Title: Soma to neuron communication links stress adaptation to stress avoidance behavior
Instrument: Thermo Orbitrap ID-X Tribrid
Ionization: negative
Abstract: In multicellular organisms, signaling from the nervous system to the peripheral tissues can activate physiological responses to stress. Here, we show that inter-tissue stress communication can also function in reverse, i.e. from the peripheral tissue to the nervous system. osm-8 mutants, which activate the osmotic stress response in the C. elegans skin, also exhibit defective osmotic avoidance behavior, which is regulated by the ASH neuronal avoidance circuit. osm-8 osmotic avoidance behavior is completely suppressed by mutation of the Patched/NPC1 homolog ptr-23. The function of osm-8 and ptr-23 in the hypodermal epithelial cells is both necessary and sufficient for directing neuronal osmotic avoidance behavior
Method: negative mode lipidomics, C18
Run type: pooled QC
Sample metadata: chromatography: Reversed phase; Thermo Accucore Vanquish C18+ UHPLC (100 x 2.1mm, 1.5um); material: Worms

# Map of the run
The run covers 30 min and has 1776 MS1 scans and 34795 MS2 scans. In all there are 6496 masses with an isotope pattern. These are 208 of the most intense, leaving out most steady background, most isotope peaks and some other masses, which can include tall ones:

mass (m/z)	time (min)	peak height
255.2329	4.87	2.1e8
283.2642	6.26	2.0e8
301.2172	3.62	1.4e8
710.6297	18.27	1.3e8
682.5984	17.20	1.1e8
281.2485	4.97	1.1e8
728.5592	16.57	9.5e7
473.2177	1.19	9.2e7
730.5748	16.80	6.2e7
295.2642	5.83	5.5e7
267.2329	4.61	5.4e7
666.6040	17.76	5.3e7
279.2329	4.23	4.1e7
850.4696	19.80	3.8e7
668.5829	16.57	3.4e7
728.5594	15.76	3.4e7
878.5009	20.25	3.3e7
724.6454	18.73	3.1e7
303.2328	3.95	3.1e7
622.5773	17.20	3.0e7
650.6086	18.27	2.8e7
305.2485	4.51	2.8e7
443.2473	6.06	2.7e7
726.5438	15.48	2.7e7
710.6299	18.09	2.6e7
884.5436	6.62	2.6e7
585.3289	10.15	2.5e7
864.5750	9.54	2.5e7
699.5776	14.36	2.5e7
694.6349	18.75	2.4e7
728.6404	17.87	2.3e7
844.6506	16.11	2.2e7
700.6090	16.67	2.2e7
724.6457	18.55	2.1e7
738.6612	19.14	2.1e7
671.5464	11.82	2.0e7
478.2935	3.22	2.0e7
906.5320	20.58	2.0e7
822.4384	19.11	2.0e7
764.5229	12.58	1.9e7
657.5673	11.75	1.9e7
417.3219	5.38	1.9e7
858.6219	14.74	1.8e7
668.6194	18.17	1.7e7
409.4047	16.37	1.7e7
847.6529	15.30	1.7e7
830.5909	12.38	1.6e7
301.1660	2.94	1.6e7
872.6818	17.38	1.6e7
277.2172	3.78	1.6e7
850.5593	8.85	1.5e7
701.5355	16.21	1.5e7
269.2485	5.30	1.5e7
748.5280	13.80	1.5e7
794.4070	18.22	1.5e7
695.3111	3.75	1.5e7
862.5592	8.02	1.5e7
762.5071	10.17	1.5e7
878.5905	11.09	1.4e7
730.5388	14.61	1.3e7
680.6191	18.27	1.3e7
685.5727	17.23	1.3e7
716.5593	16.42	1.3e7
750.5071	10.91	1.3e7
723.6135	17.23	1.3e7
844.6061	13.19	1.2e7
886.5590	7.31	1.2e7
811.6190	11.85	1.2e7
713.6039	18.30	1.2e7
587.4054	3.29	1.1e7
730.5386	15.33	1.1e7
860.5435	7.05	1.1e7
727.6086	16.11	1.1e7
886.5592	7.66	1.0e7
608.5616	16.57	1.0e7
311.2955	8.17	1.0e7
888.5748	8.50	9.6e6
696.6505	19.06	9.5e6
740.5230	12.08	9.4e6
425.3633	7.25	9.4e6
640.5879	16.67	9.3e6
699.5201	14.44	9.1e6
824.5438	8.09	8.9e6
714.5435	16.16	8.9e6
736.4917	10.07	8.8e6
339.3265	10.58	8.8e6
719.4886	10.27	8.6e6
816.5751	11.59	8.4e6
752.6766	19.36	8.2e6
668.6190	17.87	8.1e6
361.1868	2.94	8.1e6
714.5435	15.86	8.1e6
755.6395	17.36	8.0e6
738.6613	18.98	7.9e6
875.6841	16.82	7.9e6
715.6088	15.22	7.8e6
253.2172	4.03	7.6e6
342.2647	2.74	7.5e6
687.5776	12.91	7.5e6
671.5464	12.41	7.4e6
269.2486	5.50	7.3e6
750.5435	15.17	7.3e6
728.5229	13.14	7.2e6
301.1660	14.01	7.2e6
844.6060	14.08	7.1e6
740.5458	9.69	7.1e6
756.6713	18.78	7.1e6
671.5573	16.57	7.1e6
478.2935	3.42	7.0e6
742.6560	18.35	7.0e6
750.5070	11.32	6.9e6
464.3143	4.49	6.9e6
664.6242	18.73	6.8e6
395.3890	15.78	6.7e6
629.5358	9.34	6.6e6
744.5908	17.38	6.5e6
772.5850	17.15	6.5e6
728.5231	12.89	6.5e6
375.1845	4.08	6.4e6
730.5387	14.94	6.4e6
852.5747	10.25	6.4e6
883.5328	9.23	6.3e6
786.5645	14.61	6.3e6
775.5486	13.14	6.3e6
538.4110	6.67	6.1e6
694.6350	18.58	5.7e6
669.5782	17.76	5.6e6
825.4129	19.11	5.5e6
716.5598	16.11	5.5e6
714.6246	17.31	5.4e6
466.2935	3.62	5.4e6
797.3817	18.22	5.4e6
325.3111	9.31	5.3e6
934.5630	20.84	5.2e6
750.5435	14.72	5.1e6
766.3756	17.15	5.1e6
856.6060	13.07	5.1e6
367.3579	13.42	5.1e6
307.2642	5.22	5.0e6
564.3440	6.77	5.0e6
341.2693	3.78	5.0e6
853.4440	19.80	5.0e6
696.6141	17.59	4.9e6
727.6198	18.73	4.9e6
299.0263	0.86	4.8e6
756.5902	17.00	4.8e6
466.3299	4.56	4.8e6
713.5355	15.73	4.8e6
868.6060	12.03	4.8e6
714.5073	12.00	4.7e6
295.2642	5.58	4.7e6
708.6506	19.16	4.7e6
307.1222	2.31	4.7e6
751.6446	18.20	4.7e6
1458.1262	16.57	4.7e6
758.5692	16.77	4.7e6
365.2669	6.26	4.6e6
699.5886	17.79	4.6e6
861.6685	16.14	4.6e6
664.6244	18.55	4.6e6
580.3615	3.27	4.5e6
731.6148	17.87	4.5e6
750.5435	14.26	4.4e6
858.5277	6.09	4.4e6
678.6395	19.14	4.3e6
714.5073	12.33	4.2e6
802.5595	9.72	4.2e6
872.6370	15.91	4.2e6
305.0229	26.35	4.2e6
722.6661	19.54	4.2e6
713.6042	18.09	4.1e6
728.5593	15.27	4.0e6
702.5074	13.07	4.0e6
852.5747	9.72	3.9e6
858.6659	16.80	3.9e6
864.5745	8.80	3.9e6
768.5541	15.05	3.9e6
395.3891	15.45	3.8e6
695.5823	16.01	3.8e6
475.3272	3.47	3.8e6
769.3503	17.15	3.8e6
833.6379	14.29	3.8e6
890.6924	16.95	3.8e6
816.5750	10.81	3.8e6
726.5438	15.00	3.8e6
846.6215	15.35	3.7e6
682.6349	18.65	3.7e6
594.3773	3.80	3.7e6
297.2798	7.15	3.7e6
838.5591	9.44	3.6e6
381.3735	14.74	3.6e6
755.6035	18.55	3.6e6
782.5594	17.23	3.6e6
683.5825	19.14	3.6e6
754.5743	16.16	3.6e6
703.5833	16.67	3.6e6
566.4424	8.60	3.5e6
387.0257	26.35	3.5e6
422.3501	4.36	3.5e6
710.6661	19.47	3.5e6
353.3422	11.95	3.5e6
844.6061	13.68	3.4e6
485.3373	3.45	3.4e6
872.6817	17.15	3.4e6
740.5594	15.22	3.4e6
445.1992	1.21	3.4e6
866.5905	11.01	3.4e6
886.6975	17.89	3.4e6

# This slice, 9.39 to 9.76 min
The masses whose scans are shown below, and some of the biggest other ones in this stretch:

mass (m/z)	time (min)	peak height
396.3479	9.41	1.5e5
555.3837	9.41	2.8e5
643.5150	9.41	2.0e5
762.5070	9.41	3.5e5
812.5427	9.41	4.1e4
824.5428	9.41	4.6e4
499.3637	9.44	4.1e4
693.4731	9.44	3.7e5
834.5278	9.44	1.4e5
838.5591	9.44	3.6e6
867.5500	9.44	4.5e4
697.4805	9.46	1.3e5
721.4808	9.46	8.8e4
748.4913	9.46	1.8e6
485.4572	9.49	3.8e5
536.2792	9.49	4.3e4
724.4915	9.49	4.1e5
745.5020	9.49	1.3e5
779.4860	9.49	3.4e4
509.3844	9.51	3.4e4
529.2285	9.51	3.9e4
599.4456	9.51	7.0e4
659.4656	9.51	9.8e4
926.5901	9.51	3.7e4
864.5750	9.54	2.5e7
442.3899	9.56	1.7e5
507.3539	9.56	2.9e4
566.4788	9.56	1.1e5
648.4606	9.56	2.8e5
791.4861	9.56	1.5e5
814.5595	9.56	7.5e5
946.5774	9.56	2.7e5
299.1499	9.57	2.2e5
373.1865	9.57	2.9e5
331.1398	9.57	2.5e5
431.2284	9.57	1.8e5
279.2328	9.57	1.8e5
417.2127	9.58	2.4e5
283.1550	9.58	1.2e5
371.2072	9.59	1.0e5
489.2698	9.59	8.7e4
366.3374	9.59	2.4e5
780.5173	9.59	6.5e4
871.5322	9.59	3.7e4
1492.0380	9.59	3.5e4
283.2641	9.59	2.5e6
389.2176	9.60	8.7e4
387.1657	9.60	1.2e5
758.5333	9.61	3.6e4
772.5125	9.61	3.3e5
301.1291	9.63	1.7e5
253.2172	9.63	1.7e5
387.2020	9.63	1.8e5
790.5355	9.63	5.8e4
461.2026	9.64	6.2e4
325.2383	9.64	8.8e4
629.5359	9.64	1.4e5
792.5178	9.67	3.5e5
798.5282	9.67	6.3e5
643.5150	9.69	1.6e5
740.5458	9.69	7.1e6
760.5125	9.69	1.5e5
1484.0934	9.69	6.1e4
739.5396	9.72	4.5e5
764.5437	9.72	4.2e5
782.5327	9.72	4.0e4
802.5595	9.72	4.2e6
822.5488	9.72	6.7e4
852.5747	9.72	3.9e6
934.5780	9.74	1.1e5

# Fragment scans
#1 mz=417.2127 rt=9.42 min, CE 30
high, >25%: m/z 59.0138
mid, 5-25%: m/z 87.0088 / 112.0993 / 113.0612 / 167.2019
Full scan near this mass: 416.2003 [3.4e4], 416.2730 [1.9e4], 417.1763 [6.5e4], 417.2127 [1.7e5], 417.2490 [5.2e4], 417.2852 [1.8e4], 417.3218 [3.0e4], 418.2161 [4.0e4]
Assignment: Tentative composition C20H33O9-. Confidence 0.90.
Peak formulas, by exact mass: 59.0138 C2H3O2-; 87.0088 C3H3O3-; 113.0612 C6H9O2-

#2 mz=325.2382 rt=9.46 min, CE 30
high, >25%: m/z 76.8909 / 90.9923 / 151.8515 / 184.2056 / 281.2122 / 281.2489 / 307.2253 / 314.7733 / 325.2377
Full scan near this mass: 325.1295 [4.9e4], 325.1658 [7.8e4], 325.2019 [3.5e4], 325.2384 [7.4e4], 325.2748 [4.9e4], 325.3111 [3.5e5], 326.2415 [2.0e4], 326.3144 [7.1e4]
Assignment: Tentative composition C19H33O4-. The spectrum may be mixed.

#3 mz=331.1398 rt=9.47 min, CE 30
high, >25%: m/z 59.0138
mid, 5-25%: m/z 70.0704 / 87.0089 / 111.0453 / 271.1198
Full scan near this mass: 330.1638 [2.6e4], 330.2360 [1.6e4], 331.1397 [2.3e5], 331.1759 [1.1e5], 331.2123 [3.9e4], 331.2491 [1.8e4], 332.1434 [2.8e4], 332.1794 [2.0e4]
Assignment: Ion formula C15H23O8-; adduct and structure open. Confidence 0.99.
Peak formulas, by exact mass: 59.0138 C2H3O2-; 87.0089 C3H3O3-; 111.0453 C6H7O2-

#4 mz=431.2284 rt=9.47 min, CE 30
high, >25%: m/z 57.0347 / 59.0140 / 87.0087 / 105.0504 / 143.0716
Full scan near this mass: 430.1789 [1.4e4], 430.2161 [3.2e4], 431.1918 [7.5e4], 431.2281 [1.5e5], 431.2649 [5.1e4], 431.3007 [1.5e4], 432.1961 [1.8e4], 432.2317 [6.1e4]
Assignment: Ion formula C21H35O9-; adduct and structure open. Confidence 0.91.
Peak formulas, by exact mass: 57.0347 C3H5O-; 59.0140 C2H3O2-; 87.0087 C3H3O3-; 143.0716 C7H11O3-

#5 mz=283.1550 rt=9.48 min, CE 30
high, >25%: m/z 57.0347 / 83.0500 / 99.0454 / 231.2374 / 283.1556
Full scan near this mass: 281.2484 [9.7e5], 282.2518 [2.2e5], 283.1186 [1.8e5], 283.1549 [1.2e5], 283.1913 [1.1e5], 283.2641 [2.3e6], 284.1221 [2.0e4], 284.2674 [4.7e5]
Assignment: Ion formula C15H23O5-; adduct and structure open. Confidence 0.93.
Peak formulas, by exact mass: 57.0347 C3H5O-; 83.0500 C5H7O-; 99.0454 C5H7O2- loss of C10H16O3; 283.1556 C15H23O5- precursor

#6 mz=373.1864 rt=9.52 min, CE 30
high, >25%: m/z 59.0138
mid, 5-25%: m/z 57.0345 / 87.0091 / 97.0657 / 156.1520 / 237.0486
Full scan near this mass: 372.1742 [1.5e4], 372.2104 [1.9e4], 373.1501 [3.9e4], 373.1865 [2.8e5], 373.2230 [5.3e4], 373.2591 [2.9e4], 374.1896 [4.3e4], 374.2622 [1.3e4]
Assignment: Ion formula C18H29O8-; adduct and structure open. Confidence 0.98.
Peak formulas, by exact mass: 57.0345 C3H5O-; 59.0138 C2H3O2-; 87.0091 C3H3O3-; 97.0657 C6H9O-

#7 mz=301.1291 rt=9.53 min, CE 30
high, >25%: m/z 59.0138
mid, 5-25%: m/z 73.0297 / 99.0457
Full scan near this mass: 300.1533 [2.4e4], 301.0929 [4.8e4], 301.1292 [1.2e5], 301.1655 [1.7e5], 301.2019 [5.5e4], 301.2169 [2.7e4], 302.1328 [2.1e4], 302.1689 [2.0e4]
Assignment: Ion formula C14H21O7-; adduct and structure open. Confidence 0.94.
Peak formulas, by exact mass: 59.0138 C2H3O2-; 73.0297 C3H5O2-; 99.0457 C5H7O2-

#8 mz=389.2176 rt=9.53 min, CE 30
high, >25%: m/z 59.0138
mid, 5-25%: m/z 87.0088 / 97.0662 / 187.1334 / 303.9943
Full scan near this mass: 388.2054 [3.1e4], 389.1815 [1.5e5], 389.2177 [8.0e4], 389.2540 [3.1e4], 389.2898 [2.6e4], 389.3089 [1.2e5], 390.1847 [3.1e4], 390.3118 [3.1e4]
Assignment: Ion formula C19H33O8-; adduct and structure open. Confidence 0.92.
Peak formulas, by exact mass: 59.0138 C2H3O2-; 87.0088 C3H3O3-; 97.0662 C6H9O-; 187.1334 C10H19O3-

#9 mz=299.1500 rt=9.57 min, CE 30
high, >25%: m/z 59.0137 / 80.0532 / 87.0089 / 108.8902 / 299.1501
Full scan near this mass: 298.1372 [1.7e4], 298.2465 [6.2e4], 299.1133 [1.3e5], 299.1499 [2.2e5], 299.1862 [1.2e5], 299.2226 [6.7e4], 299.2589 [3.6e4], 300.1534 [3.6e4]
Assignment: Tentative composition C15H23O6-. Confidence 0.64. The spectrum may be mixed.
Peak formulas, by exact mass: 59.0137 C2H3O2-; 87.0089 C3H3O3-; 299.1501 C15H23O6- precursor

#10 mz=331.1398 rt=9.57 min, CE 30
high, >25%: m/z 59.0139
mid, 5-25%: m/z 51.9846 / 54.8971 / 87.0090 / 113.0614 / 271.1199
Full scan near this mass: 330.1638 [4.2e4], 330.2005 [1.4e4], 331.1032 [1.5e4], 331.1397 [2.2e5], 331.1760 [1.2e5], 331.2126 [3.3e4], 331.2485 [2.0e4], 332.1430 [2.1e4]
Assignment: Ion formula C15H23O8-; adduct and structure open. Confidence 0.99.
Peak formulas, by exact mass: 59.0139 C2H3O2-; 87.0090 C3H3O3-; 113.0614 C6H9O2-

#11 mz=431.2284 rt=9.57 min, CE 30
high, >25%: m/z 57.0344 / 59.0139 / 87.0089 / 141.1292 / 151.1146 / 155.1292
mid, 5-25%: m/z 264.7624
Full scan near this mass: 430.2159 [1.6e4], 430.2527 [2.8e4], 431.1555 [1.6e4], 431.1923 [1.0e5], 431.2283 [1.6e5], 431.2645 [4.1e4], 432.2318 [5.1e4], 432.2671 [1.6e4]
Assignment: Ion formula C21H35O9-; adduct and structure open. Confidence 1.00.
Peak formulas, by exact mass: 57.0344 C3H5O-; 59.0139 C2H3O2-; 87.0089 C3H3O3-; 141.1292 C9H17O-

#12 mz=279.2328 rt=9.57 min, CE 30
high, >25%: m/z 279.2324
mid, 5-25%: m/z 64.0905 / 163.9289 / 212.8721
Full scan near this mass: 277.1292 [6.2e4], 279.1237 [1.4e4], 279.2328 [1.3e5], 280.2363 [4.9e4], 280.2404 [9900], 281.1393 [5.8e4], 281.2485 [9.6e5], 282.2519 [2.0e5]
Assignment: Tentative composition C18H31O2-. A better scan would help confirm this.

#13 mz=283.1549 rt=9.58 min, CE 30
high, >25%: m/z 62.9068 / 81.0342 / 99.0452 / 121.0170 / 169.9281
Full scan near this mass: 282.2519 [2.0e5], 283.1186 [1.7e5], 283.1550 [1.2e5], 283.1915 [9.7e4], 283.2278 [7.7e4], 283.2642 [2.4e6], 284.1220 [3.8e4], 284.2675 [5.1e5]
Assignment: Tentative composition C15H23O5-. The spectrum may be mixed.

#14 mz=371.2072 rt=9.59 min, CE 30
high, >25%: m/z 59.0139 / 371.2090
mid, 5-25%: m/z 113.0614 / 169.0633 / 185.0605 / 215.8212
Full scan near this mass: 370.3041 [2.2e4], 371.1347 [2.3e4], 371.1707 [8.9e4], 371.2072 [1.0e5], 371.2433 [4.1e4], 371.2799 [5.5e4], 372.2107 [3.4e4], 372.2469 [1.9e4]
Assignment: Tentative composition C19H31O7-. Confidence 0.90. The spectrum may be mixed.
Peak formulas, by exact mass: 59.0139 C2H3O2-; 113.0614 C6H9O2-; 185.0605 C12H9O2-; 371.2090 C19H31O7- precursor

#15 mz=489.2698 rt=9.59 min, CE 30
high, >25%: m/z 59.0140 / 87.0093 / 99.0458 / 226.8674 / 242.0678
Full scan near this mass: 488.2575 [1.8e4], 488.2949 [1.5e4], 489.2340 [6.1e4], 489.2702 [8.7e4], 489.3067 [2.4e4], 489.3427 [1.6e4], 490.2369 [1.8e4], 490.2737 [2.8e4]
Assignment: Tentative composition C24H41O10-. A better scan would help confirm this. Confidence 0.83. The spectrum may be mixed.
Peak formulas, by exact mass: 59.0140 C2H3O2-; 87.0093 C3H3O3-; 99.0458 C5H7O2-

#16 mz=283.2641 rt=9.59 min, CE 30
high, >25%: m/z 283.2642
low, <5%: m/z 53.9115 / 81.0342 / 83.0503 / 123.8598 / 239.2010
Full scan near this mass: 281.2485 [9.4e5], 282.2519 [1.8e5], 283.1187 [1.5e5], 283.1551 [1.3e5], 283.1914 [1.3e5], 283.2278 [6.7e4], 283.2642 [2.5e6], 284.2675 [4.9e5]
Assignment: Ion formula C18H35O2-; adduct and structure open. Possibly formed in the source. Confidence 0.98.
Peak formulas, by exact mass: 81.0342 C5H5O-; 83.0503 C5H7O-; 239.2010 C15H27O2- loss of C3H8; 283.2642 C18H35O2- precursor

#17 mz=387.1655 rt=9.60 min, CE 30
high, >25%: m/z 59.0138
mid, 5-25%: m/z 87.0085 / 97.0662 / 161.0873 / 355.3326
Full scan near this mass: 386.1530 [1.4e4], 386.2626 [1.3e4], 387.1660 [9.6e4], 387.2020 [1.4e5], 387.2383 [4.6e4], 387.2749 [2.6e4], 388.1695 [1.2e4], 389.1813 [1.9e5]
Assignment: Tentative composition C18H27O9-. Confidence 0.72. The spectrum may be mixed.
Peak formulas, by exact mass: 59.0138 C2H3O2-; 87.0085 C3H3O3-; 97.0662 C6H9O-

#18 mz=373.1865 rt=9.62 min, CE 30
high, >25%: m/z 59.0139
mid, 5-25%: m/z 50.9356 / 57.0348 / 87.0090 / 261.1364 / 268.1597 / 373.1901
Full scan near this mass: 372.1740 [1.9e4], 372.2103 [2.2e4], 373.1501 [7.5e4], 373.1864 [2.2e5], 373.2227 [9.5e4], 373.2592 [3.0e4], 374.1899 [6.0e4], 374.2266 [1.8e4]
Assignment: Ion formula C18H29O8-; adduct and structure open. Confidence 0.98.
Peak formulas, by exact mass: 57.0348 C3H5O-; 59.0139 C2H3O2-; 87.0090 C3H3O3-; 373.1901 C18H29O8- precursor

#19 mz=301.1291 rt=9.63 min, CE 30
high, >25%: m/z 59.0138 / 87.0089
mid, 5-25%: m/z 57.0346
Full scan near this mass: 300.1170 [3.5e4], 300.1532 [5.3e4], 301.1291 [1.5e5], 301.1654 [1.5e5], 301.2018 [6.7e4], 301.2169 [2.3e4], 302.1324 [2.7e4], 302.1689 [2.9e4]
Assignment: Ion formula C14H21O7-; adduct and structure open. Confidence 0.98.
Peak formulas, by exact mass: 57.0346 C3H5O-; 59.0138 C2H3O2-; 87.0089 C3H3O3-

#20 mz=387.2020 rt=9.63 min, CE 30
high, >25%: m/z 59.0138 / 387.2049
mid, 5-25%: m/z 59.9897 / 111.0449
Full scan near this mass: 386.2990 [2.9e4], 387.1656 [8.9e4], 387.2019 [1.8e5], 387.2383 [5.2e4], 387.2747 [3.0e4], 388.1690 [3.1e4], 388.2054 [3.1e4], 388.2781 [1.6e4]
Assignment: Ion formula C19H31O8-; adduct and structure open. Confidence 0.95.
Peak formulas, by exact mass: 59.0138 C2H3O2-; 111.0449 C6H7O2-; 387.2049 C19H31O8- precursor

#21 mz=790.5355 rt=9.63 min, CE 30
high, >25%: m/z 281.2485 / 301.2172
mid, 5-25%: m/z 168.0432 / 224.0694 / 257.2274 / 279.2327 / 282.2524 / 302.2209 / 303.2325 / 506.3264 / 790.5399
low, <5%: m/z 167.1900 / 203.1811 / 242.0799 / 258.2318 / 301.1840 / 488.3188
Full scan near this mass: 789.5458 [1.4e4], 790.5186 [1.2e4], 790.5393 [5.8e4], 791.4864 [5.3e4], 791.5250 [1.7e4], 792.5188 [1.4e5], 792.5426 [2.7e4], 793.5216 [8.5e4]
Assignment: Ion formula C45H77NO8P-; adduct and structure open. Confidence 1.00. Likely class: Glycerophospholipids.
Peak formulas, by exact mass: 168.0432 C4H11NO4P-; 224.0694 C7H15NO5P-; 257.2274 C19H29-; 279.2327 C18H31O2-; 281.2485 C18H33O2-; 301.2172 C20H29O2-; 303.2325 C20H31O2-; 506.3264 C25H49NO7P-; 790.5399 C45H77NO8P- precursor

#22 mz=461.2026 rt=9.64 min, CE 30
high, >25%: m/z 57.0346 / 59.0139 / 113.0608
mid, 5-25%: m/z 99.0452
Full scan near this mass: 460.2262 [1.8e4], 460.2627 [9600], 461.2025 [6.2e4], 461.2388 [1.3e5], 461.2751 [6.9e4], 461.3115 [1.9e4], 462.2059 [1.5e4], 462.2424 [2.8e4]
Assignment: Ion formula C21H33O11-; adduct and structure open. Confidence 0.96.
Peak formulas, by exact mass: 57.0346 C3H5O-; 59.0139 C2H3O2-; 99.0452 C5H7O2-; 113.0608 C6H9O2-

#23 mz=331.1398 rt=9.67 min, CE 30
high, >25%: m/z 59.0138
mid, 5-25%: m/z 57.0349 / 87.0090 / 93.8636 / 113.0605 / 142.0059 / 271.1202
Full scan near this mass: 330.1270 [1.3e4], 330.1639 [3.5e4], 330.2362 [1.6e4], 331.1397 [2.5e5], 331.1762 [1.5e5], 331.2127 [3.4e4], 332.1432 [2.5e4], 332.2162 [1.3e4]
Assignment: Ion formula C15H23O8-; adduct and structure open. Confidence 0.99.
Peak formulas, by exact mass: 57.0349 C3H5O-; 59.0138 C2H3O2-; 87.0090 C3H3O3-; 113.0605 C6H9O2-

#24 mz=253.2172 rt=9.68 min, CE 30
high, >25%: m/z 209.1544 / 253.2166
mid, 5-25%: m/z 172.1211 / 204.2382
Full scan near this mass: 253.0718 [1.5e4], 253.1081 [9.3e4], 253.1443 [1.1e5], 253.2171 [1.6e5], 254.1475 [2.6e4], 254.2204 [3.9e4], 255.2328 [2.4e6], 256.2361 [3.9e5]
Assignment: Ion formula C16H29O2-; adduct and structure open. Possibly formed in the source. Confidence 0.97.
Peak formulas, by exact mass: 209.1544 C13H21O2- loss of C3H8; 253.2166 C16H29O2- precursor

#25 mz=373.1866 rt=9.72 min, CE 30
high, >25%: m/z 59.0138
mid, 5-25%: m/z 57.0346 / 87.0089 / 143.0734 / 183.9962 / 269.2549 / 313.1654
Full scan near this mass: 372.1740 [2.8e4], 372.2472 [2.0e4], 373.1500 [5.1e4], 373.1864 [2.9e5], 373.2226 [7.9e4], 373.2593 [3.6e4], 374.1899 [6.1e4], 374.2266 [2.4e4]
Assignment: Ion formula C18H29O8-; adduct and structure open. Confidence 0.98.
Peak formulas, by exact mass: 57.0346 C3H5O-; 59.0138 C2H3O2-; 87.0089 C3H3O3-; 313.1654 C16H25O6- loss of C2H4O2

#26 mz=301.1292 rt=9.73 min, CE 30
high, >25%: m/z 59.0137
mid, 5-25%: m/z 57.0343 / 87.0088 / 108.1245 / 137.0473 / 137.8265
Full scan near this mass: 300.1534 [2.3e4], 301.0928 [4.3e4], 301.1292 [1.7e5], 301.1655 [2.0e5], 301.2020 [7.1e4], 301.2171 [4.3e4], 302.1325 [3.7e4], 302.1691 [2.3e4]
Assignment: Ion formula C14H21O7-; adduct and structure open. Confidence 0.98.
Peak formulas, by exact mass: 57.0343 C3H5O-; 59.0137 C2H3O2-; 87.0088 C3H3O3-

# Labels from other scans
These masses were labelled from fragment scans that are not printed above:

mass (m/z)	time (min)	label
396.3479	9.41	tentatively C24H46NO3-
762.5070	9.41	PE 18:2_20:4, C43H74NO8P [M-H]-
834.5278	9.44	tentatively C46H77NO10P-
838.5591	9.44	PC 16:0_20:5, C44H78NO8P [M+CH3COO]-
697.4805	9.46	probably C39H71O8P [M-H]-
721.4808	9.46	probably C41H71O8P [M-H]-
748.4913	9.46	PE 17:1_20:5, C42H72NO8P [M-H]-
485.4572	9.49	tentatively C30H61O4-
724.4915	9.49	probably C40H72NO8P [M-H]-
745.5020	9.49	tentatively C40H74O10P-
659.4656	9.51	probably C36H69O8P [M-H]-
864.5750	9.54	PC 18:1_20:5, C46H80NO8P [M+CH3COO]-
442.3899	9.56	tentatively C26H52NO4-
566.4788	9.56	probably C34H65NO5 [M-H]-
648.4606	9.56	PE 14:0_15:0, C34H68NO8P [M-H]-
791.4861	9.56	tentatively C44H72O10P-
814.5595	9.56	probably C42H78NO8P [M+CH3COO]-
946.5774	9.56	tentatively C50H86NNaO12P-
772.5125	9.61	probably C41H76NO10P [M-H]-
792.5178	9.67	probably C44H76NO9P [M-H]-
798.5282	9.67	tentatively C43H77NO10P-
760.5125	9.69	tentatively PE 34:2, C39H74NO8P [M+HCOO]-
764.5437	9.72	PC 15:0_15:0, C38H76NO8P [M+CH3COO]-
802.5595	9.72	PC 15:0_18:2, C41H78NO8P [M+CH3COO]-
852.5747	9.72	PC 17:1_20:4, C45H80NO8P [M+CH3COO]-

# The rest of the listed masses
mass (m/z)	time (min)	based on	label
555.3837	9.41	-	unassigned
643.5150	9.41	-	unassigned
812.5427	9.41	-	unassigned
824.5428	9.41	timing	probably [M+HCOO]- of the molecule that gives 838.5591 (PC 16:0_20:5)
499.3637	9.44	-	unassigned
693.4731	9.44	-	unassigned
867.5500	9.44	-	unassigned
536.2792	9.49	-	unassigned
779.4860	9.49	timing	probably [M-H+CH3COONa]- of the molecule that gives 697.4805 (C39H71O8P)
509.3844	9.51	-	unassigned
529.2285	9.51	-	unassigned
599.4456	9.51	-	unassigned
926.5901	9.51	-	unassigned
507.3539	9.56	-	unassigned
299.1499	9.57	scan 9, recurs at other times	tentatively C15H23O6- (the spectrum may be mixed) (perhaps background, or a peak's tail)
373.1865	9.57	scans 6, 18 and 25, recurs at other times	C18H29O8- (perhaps background, or a peak's tail)
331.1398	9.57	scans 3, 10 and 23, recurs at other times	C15H23O8- (perhaps background, or a peak's tail)
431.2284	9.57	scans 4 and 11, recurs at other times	C21H35O9- (perhaps background, or a peak's tail)
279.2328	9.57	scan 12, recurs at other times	tentatively C18H31O2- (perhaps background, or a peak's tail)
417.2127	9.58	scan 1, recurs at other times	tentatively C20H33O9- (perhaps background, or a peak's tail)
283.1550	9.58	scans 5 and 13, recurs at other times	C15H23O5- (perhaps background, or a peak's tail)
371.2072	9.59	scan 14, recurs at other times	tentatively C19H31O7- (the spectrum may be mixed) (perhaps background, or a peak's tail)
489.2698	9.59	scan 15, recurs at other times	tentatively C24H41O10- (the spectrum may be mixed) (perhaps background, or a peak's tail)
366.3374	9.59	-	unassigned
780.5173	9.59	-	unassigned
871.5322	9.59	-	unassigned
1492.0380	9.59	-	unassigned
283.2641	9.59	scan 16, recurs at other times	C18H35O2- (perhaps background, or a peak's tail)
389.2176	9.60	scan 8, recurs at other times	C19H33O8- (perhaps background, or a peak's tail)
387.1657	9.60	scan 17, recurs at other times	tentatively C18H27O9- (the spectrum may be mixed) (perhaps background, or a peak's tail)
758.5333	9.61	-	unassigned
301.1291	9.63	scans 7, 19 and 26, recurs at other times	C14H21O7- (perhaps background, or a peak's tail)
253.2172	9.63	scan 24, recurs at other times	C16H29O2- (perhaps background, or a peak's tail)
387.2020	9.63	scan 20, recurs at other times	C19H31O8- (perhaps background, or a peak's tail)
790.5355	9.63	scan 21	C45H77NO8P-
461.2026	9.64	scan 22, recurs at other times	C21H33O11- (perhaps background, or a peak's tail)
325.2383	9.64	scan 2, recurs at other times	tentatively C19H33O4- (the spectrum may be mixed) (perhaps background, or a peak's tail)
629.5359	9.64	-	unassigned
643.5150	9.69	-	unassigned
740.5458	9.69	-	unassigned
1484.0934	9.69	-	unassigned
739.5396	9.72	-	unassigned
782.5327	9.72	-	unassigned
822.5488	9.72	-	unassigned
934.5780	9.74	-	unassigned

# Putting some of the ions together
- At 9.44 min, 2 masses probably come from one molecule, PC 16:0_20:5 (C44H78NO8P): 838.5591 [M+CH3COO]- and 824.5428 [M+HCOO]-.
- At 9.46 min, 2 masses probably come from one molecule, C39H71O8P: 697.4805 [M-H]- and 779.4860 [M-H+CH3COONa]-.